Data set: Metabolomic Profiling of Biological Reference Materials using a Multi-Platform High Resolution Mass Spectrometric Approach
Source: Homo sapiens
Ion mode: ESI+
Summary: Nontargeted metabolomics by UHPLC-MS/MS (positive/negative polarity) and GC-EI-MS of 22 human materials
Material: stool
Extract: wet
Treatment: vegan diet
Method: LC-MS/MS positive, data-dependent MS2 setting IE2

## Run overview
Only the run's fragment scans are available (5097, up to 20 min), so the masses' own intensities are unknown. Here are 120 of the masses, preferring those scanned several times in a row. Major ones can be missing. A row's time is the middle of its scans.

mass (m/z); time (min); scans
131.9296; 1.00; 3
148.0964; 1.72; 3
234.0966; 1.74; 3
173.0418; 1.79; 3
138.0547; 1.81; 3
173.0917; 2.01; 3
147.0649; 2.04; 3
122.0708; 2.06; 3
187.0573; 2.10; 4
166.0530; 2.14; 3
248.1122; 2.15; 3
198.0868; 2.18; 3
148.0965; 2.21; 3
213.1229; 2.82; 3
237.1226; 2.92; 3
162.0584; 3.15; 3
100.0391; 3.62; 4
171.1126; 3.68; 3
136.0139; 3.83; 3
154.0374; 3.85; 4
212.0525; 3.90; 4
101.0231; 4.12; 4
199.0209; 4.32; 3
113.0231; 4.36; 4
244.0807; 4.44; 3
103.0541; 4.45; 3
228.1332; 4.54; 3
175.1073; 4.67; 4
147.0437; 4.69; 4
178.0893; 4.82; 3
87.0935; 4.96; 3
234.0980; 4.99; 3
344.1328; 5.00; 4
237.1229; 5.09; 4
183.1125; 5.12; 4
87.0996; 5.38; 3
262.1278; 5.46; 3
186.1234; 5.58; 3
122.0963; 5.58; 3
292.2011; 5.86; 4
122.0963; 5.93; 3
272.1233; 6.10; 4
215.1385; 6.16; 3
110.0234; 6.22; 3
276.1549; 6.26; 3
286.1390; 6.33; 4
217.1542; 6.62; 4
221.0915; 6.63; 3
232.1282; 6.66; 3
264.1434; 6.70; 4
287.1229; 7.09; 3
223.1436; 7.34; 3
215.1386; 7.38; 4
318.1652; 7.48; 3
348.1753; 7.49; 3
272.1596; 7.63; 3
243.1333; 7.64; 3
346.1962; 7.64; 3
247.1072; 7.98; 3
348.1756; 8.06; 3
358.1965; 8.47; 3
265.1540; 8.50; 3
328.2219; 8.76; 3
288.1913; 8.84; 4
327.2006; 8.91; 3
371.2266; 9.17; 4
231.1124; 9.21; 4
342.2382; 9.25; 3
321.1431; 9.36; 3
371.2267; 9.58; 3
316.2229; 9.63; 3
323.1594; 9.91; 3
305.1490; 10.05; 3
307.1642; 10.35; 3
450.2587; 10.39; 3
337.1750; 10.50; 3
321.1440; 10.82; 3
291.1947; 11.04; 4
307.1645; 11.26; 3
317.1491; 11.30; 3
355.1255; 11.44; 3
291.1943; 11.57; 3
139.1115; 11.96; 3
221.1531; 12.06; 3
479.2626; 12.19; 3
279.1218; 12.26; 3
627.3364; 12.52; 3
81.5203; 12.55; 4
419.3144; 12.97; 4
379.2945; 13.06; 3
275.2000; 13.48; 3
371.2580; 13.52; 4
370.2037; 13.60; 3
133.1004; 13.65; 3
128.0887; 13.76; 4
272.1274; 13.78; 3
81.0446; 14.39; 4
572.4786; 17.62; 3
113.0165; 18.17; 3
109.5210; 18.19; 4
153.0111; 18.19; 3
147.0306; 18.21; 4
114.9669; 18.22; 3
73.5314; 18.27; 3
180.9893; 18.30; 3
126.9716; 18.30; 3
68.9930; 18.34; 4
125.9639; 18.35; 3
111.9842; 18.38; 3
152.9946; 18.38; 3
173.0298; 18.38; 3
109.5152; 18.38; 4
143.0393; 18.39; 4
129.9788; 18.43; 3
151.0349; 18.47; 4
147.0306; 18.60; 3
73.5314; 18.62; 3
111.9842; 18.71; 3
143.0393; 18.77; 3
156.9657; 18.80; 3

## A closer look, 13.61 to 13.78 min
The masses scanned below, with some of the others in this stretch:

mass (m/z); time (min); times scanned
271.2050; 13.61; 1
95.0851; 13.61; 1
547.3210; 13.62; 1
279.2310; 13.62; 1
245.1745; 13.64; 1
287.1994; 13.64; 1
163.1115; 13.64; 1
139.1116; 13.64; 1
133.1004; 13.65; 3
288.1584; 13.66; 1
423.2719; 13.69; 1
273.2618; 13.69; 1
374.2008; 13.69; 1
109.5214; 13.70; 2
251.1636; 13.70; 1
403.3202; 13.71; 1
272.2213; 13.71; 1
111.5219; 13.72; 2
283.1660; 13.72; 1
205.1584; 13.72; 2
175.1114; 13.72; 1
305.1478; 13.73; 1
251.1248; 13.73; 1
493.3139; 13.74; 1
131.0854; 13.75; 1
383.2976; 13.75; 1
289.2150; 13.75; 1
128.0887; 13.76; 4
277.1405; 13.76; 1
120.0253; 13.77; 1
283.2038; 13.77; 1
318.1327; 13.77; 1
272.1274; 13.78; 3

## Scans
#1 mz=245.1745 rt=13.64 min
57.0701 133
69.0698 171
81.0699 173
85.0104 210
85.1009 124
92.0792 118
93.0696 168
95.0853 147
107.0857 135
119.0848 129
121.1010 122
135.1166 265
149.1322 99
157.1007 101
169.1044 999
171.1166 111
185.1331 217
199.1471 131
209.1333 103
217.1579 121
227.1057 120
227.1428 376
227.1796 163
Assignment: Best ion formula, uncertain: C13H25O4+. The call may need more than this one scan.

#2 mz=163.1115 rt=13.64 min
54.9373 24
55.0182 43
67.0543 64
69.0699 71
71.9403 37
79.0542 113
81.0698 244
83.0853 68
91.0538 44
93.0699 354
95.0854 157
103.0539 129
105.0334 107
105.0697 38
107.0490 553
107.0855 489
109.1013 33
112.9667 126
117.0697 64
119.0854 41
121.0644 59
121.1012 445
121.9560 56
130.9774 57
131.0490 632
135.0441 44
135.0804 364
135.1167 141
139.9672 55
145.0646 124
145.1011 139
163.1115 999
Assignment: Composition C11H15O+; not identified further. Estimated probability 1.00.
Peaks: 163.1115 = precursor | 145.1011 = C11H13+ (H2O lost) | 135.1167 = C10H15+ (CO lost) | 135.0804 = C9H11O+ (C2H4 lost) | 121.1012 = C9H13+ (C2H2O lost) | 121.0644 = C8H9O+ (C3H6 lost) | 119.0854 = C9H11+ (C2H4O lost) | 117.0697 = C9H9+ (C2H6O lost) | 109.1013 = C8H13+ (C3H2O lost) | 107.0855 = C8H11+ (C3H4O lost) | 107.0490 = C7H7O+ (C4H8 lost) | 105.0697 = C8H9+ (C3H6O lost) | 105.0334 = C7H5O+ (C4H10 lost) | 103.0539 = C8H7+ (C3H8O lost) | 95.0854 = C7H11+ (C4H4O lost) | 93.0699 = C7H9+ (C4H6O lost) | 91.0538 = C7H7+ (C4H8O lost) | 83.0853 = C6H11+ (C5H4O lost) | 81.0698 = C6H9+ (C5H6O lost) | 79.0542 = C6H7+ (C5H8O lost) | 69.0699 = C5H9+ (C6H6O lost) | 67.0543 = C5H7+ (C6H8O lost) | 55.0182 = C3H3O+

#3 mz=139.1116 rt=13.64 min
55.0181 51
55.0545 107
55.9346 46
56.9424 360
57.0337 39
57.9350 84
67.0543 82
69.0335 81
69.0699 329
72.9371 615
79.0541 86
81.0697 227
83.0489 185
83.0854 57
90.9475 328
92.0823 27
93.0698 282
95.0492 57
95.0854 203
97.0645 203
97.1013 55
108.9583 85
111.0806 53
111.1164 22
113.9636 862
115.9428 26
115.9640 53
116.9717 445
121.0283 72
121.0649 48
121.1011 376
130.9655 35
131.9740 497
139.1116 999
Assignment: Best ion formula, uncertain: C9H15O+.

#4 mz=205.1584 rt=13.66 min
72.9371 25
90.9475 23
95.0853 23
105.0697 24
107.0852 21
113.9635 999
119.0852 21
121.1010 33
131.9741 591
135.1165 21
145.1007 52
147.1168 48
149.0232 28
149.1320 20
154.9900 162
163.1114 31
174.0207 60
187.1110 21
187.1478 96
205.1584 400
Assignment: Composition C14H21O+; not identified further. Much of the strong signal is not assigned to this ion.

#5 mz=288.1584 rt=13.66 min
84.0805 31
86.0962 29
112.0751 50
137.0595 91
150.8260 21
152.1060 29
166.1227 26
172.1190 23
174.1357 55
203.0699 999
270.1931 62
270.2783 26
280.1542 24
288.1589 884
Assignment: Composition C17H22NO3+; not identified further. Estimated probability 1.00. Likely class: Phenols.
Peaks: 288.1589 = precursor | 203.0699 = C12H11O3+ (C5H11N lost) | 137.0595 = C8H9O2+ | 112.0751 = C6H10NO+

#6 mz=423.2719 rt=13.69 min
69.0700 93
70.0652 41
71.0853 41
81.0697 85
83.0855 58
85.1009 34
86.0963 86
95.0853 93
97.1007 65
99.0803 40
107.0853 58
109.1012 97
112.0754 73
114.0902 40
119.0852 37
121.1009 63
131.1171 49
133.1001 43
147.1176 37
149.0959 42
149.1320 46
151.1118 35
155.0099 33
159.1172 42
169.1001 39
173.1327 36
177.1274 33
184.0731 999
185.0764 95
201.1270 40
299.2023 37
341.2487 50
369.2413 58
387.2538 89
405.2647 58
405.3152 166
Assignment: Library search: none. Tentative formulas, best first: C24H39O6+, score 0.53. If C24H39O6+: fragment formulas: 387.2538 C24H35O4+, 369.2413 C24H33O3+, 159.1172 C12H15+, 149.1320 C11H17+, 149.0959 C10H13O+, 133.1001 C10H13+, 121.1009 C9H13+, 109.1012 C8H13+, 107.0853 C8H11+, 99.0803 C6H11O+, 97.1007 C7H13+, 95.0853 C7H11+, 83.0855 C6H11+, 81.0697 C6H9+, 71.0853 C5H11+, 69.0700 C5H9+.

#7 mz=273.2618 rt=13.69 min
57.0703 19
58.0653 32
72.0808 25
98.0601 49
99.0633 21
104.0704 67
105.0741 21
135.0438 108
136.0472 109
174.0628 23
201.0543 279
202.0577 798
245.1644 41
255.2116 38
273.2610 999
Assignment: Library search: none. No formula scored well.

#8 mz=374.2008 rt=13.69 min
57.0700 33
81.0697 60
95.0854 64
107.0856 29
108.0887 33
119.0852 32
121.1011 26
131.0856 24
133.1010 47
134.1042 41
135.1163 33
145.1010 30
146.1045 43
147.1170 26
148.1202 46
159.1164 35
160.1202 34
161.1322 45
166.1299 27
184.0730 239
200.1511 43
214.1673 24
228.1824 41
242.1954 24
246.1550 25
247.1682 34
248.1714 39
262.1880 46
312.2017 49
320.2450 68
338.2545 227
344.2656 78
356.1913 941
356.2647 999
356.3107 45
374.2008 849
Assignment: Best ion formula, uncertain: C20H30NaO5+. What was isolated is the M+1 isotope of that ion.

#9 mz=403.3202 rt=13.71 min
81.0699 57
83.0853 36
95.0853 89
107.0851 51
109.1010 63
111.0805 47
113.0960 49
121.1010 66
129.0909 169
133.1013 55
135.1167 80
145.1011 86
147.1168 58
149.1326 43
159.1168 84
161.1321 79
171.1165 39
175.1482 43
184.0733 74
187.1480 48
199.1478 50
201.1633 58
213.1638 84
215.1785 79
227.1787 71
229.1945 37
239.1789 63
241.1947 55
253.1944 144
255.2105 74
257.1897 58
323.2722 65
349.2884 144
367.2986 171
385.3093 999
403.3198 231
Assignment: Composition C26H43O3+; not identified further. Estimated probability 1.00. Likely class: Steroids and steroid derivatives.
Peaks: 403.3198 = precursor | 385.3093 = C26H41O2+ (H2O lost) | 367.2986 = C26H39O+ (2 H2O lost) | 349.2884 = C26H37+ (3 H2O lost) | 323.2722 = C24H35+ | 257.1897 = C18H25O+ | 255.2105 = C19H27+ | 241.1947 = C18H25+ | 227.1787 = C17H23+ | 215.1785 = C16H23+ | 213.1638 = C16H21+ | 201.1633 = C15H21+ | 199.1478 = C15H19+ | 187.1480 = C14H19+ | 175.1482 = C13H19+ | 161.1321 = C12H17+ | 159.1168 = C12H15+ | 149.1326 = C11H17+ | 147.1168 = C11H15+ | 145.1011 = C11H13+ | 135.1167 = C10H15+ | 133.1013 = C10H13+ | 129.0909 = C7H13O2+ | 121.1010 = C9H13+ | 113.0960 = C7H13O+ | 111.0805 = C7H11O+ | 109.1010 = C8H13+ | 107.0851 = C8H11+ | 95.0853 = C7H11+ | 81.0699 = C6H9+

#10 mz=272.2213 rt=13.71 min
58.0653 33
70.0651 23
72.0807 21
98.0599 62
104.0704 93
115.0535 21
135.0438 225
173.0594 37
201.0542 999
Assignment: Composition C15H30NO3+; not identified further. This scan alone may not settle the call.

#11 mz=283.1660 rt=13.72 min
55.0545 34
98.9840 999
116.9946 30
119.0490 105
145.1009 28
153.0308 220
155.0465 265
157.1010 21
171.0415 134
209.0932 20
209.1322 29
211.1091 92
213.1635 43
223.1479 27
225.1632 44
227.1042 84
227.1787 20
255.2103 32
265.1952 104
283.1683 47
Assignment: Best ion formula, uncertain: C12H28O5P+. Another ion of the same compound would help confirm this. Estimated probability 0.75.
Peaks: 283.1683 = precursor | 227.1042 = C8H20O5P+ (C4H8 lost) | 211.1091 = C8H20O4P+ (C4H8O lost) | 171.0415 = C4H12O5P+ | 155.0465 = C4H12O4P+ | 153.0308 = C4H10O4P+ | 119.0490 = C8H7O+ | 98.9840 = H4O4P+

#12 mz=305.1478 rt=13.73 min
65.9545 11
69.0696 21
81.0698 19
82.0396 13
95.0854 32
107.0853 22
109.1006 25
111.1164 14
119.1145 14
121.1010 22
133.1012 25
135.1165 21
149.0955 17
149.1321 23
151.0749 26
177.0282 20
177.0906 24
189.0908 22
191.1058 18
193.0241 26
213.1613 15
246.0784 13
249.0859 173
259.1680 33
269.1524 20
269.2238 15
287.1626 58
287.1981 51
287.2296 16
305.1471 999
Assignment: Best ion formula, uncertain: C12H27NaO5P+. This scan alone may not settle the call. Estimated probability 0.83.
Chance of each structure for C12H27O5P [M+Na]+: dibutyl 3-hydroxybutyl phosphate, CCCCOP(=O)(OCCCC)OCCC(C)O, p=0.08 | CC(C)COP(=O)(OCC(C)C)OCC(C)(C)O (in silico), p=0.05 | CC(C)COP(=O)(OCC(C)C)OCC(C)CO (in silico), p=0.04 | other, p=0.83
Peaks: 305.1471 = precursor | 249.0859 = C8H19NaO5P+ (C4H8 lost) | 193.0241 = C4H11NaO5P+ | 177.0282 = C4H11NaO4P+ | 151.0749 = C9H11O2+ | 149.1321 = C11H17+ | 149.0955 = C10H13O+ | 135.1165 = C10H15+ | 133.1012 = C10H13+ | 121.1010 = C9H13+ | 111.1164 = C8H15+ | 109.1006 = C8H13+ | 107.0853 = C8H11+ | 95.0854 = C7H11+ | 81.0698 = C6H9+ | 69.0696 = C5H9+

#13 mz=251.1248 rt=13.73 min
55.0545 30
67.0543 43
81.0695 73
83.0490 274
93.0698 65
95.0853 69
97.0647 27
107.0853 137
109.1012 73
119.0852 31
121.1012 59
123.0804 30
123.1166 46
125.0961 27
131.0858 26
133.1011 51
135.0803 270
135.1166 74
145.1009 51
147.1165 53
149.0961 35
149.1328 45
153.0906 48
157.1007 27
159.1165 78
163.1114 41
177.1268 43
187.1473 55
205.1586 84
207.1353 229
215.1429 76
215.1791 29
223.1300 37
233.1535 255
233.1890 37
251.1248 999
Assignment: Best ion formula, uncertain: C12H20NaO4+. Estimated probability 0.69.
Peaks: 251.1248 = precursor | 223.1300 = C11H20NaO3+ (CO lost) | 207.1353 = C11H20NaO2+ (CO2 lost) | 177.1268 = C12H17O+ | 163.1114 = C11H15O+ | 159.1165 = C12H15+ | 157.1007 = C12H13+ | 153.0906 = C9H13O2+ (C3H7NaO2 lost) | 149.1328 = C11H17+ | 149.0961 = C10H13O+ | 147.1165 = C11H15+ | 145.1009 = C11H13+ | 135.1166 = C10H15+ | 135.0803 = C9H11O+ | 133.1011 = C10H13+ | 131.0858 = C10H11+ | 125.0961 = C8H13O+ | 123.1166 = C9H15+ | 123.0804 = C8H11O+ | 121.1012 = C9H13+ | 119.0852 = C9H11+ | 109.1012 = C8H13+ | 107.0853 = C8H11+ | 97.0647 = C6H9O+ | 95.0853 = C7H11+ | 93.0698 = C7H9+ | 83.0490 = C5H7O+ | 81.0695 = C6H9+ | 67.0543 = C5H7+ | 55.0545 = C4H7+

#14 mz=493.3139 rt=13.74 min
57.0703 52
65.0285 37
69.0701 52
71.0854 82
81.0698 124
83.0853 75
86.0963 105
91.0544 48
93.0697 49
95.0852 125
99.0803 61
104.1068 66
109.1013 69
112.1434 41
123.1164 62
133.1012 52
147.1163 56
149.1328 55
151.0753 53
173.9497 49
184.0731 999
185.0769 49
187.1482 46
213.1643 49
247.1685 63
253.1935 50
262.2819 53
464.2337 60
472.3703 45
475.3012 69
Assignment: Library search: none. No formula scored well. By mass alone: 151.0753 C9H11O2+, 149.1328 C11H17+, 147.1163 C11H15+, 133.1012 C10H13+, 123.1164 C9H15+, 109.1013 C8H13+, 104.1068 C5H14NO+, 99.0803 C6H11O+, 95.0852 C7H11+, 86.0963 C5H12N+, 83.0853 C6H11+, 81.0698 C6H9+, 71.0854 C5H11+, 69.0701 C5H9+, 57.0703 C4H9+.

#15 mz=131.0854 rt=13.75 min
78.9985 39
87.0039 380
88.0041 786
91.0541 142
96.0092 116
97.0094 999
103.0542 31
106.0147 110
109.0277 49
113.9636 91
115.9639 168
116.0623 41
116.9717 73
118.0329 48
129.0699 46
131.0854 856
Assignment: Best ion formula, uncertain: C10H11+. Much of the strong signal is not assigned to this ion.

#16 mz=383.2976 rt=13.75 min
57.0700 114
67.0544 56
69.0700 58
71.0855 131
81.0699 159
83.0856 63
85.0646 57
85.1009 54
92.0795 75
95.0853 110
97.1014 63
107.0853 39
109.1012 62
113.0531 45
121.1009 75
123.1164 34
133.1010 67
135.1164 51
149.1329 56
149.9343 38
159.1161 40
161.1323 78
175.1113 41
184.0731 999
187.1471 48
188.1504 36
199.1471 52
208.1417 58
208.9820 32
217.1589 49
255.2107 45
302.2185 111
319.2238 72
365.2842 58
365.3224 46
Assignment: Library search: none. No formula scored well. By mass alone: 161.1323 C12H17+, 135.1164 C10H15+, 133.1010 C10H13+, 121.1009 C9H13+, 109.1012 C8H13+, 97.1014 C7H13+, 95.0853 C7H11+, 85.1009 C6H13+, 85.0646 C5H9O+, 83.0856 C6H11+, 81.0699 C6H9+, 71.0855 C5H11+, 69.0700 C5H9+, 67.0544 C5H7+, 57.0700 C4H9+.

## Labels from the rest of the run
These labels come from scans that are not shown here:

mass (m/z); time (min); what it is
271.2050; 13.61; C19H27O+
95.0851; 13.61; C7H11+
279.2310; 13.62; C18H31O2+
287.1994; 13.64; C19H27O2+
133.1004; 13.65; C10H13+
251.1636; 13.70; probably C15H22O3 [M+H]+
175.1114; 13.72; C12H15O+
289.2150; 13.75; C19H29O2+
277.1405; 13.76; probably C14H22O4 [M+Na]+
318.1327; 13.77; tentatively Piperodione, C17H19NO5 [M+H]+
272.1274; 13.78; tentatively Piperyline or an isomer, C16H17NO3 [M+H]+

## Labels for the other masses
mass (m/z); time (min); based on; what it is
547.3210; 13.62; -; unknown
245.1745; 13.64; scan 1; tentatively C13H25O4+
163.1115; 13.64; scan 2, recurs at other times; C11H15O+ (perhaps background, or a peak's tail)
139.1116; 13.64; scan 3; tentatively C9H15O+
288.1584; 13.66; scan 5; C17H22NO3+
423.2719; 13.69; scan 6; unknown
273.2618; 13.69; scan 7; unknown
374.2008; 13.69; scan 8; perhaps an isotope peak of C20H30NaO5+
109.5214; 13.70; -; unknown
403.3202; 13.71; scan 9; C26H43O3+
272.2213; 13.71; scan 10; probably C15H30NO3+
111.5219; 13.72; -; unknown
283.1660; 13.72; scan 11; tentatively C12H28O5P+
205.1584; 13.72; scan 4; probably C14H21O+ (the spectrum may be mixed)
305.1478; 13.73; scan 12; tentatively C12H27NaO5P+
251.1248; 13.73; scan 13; tentatively C12H20NaO4+
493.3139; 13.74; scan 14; unknown
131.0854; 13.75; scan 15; tentatively C10H11+ (the spectrum may be mixed)
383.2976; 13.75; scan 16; unknown
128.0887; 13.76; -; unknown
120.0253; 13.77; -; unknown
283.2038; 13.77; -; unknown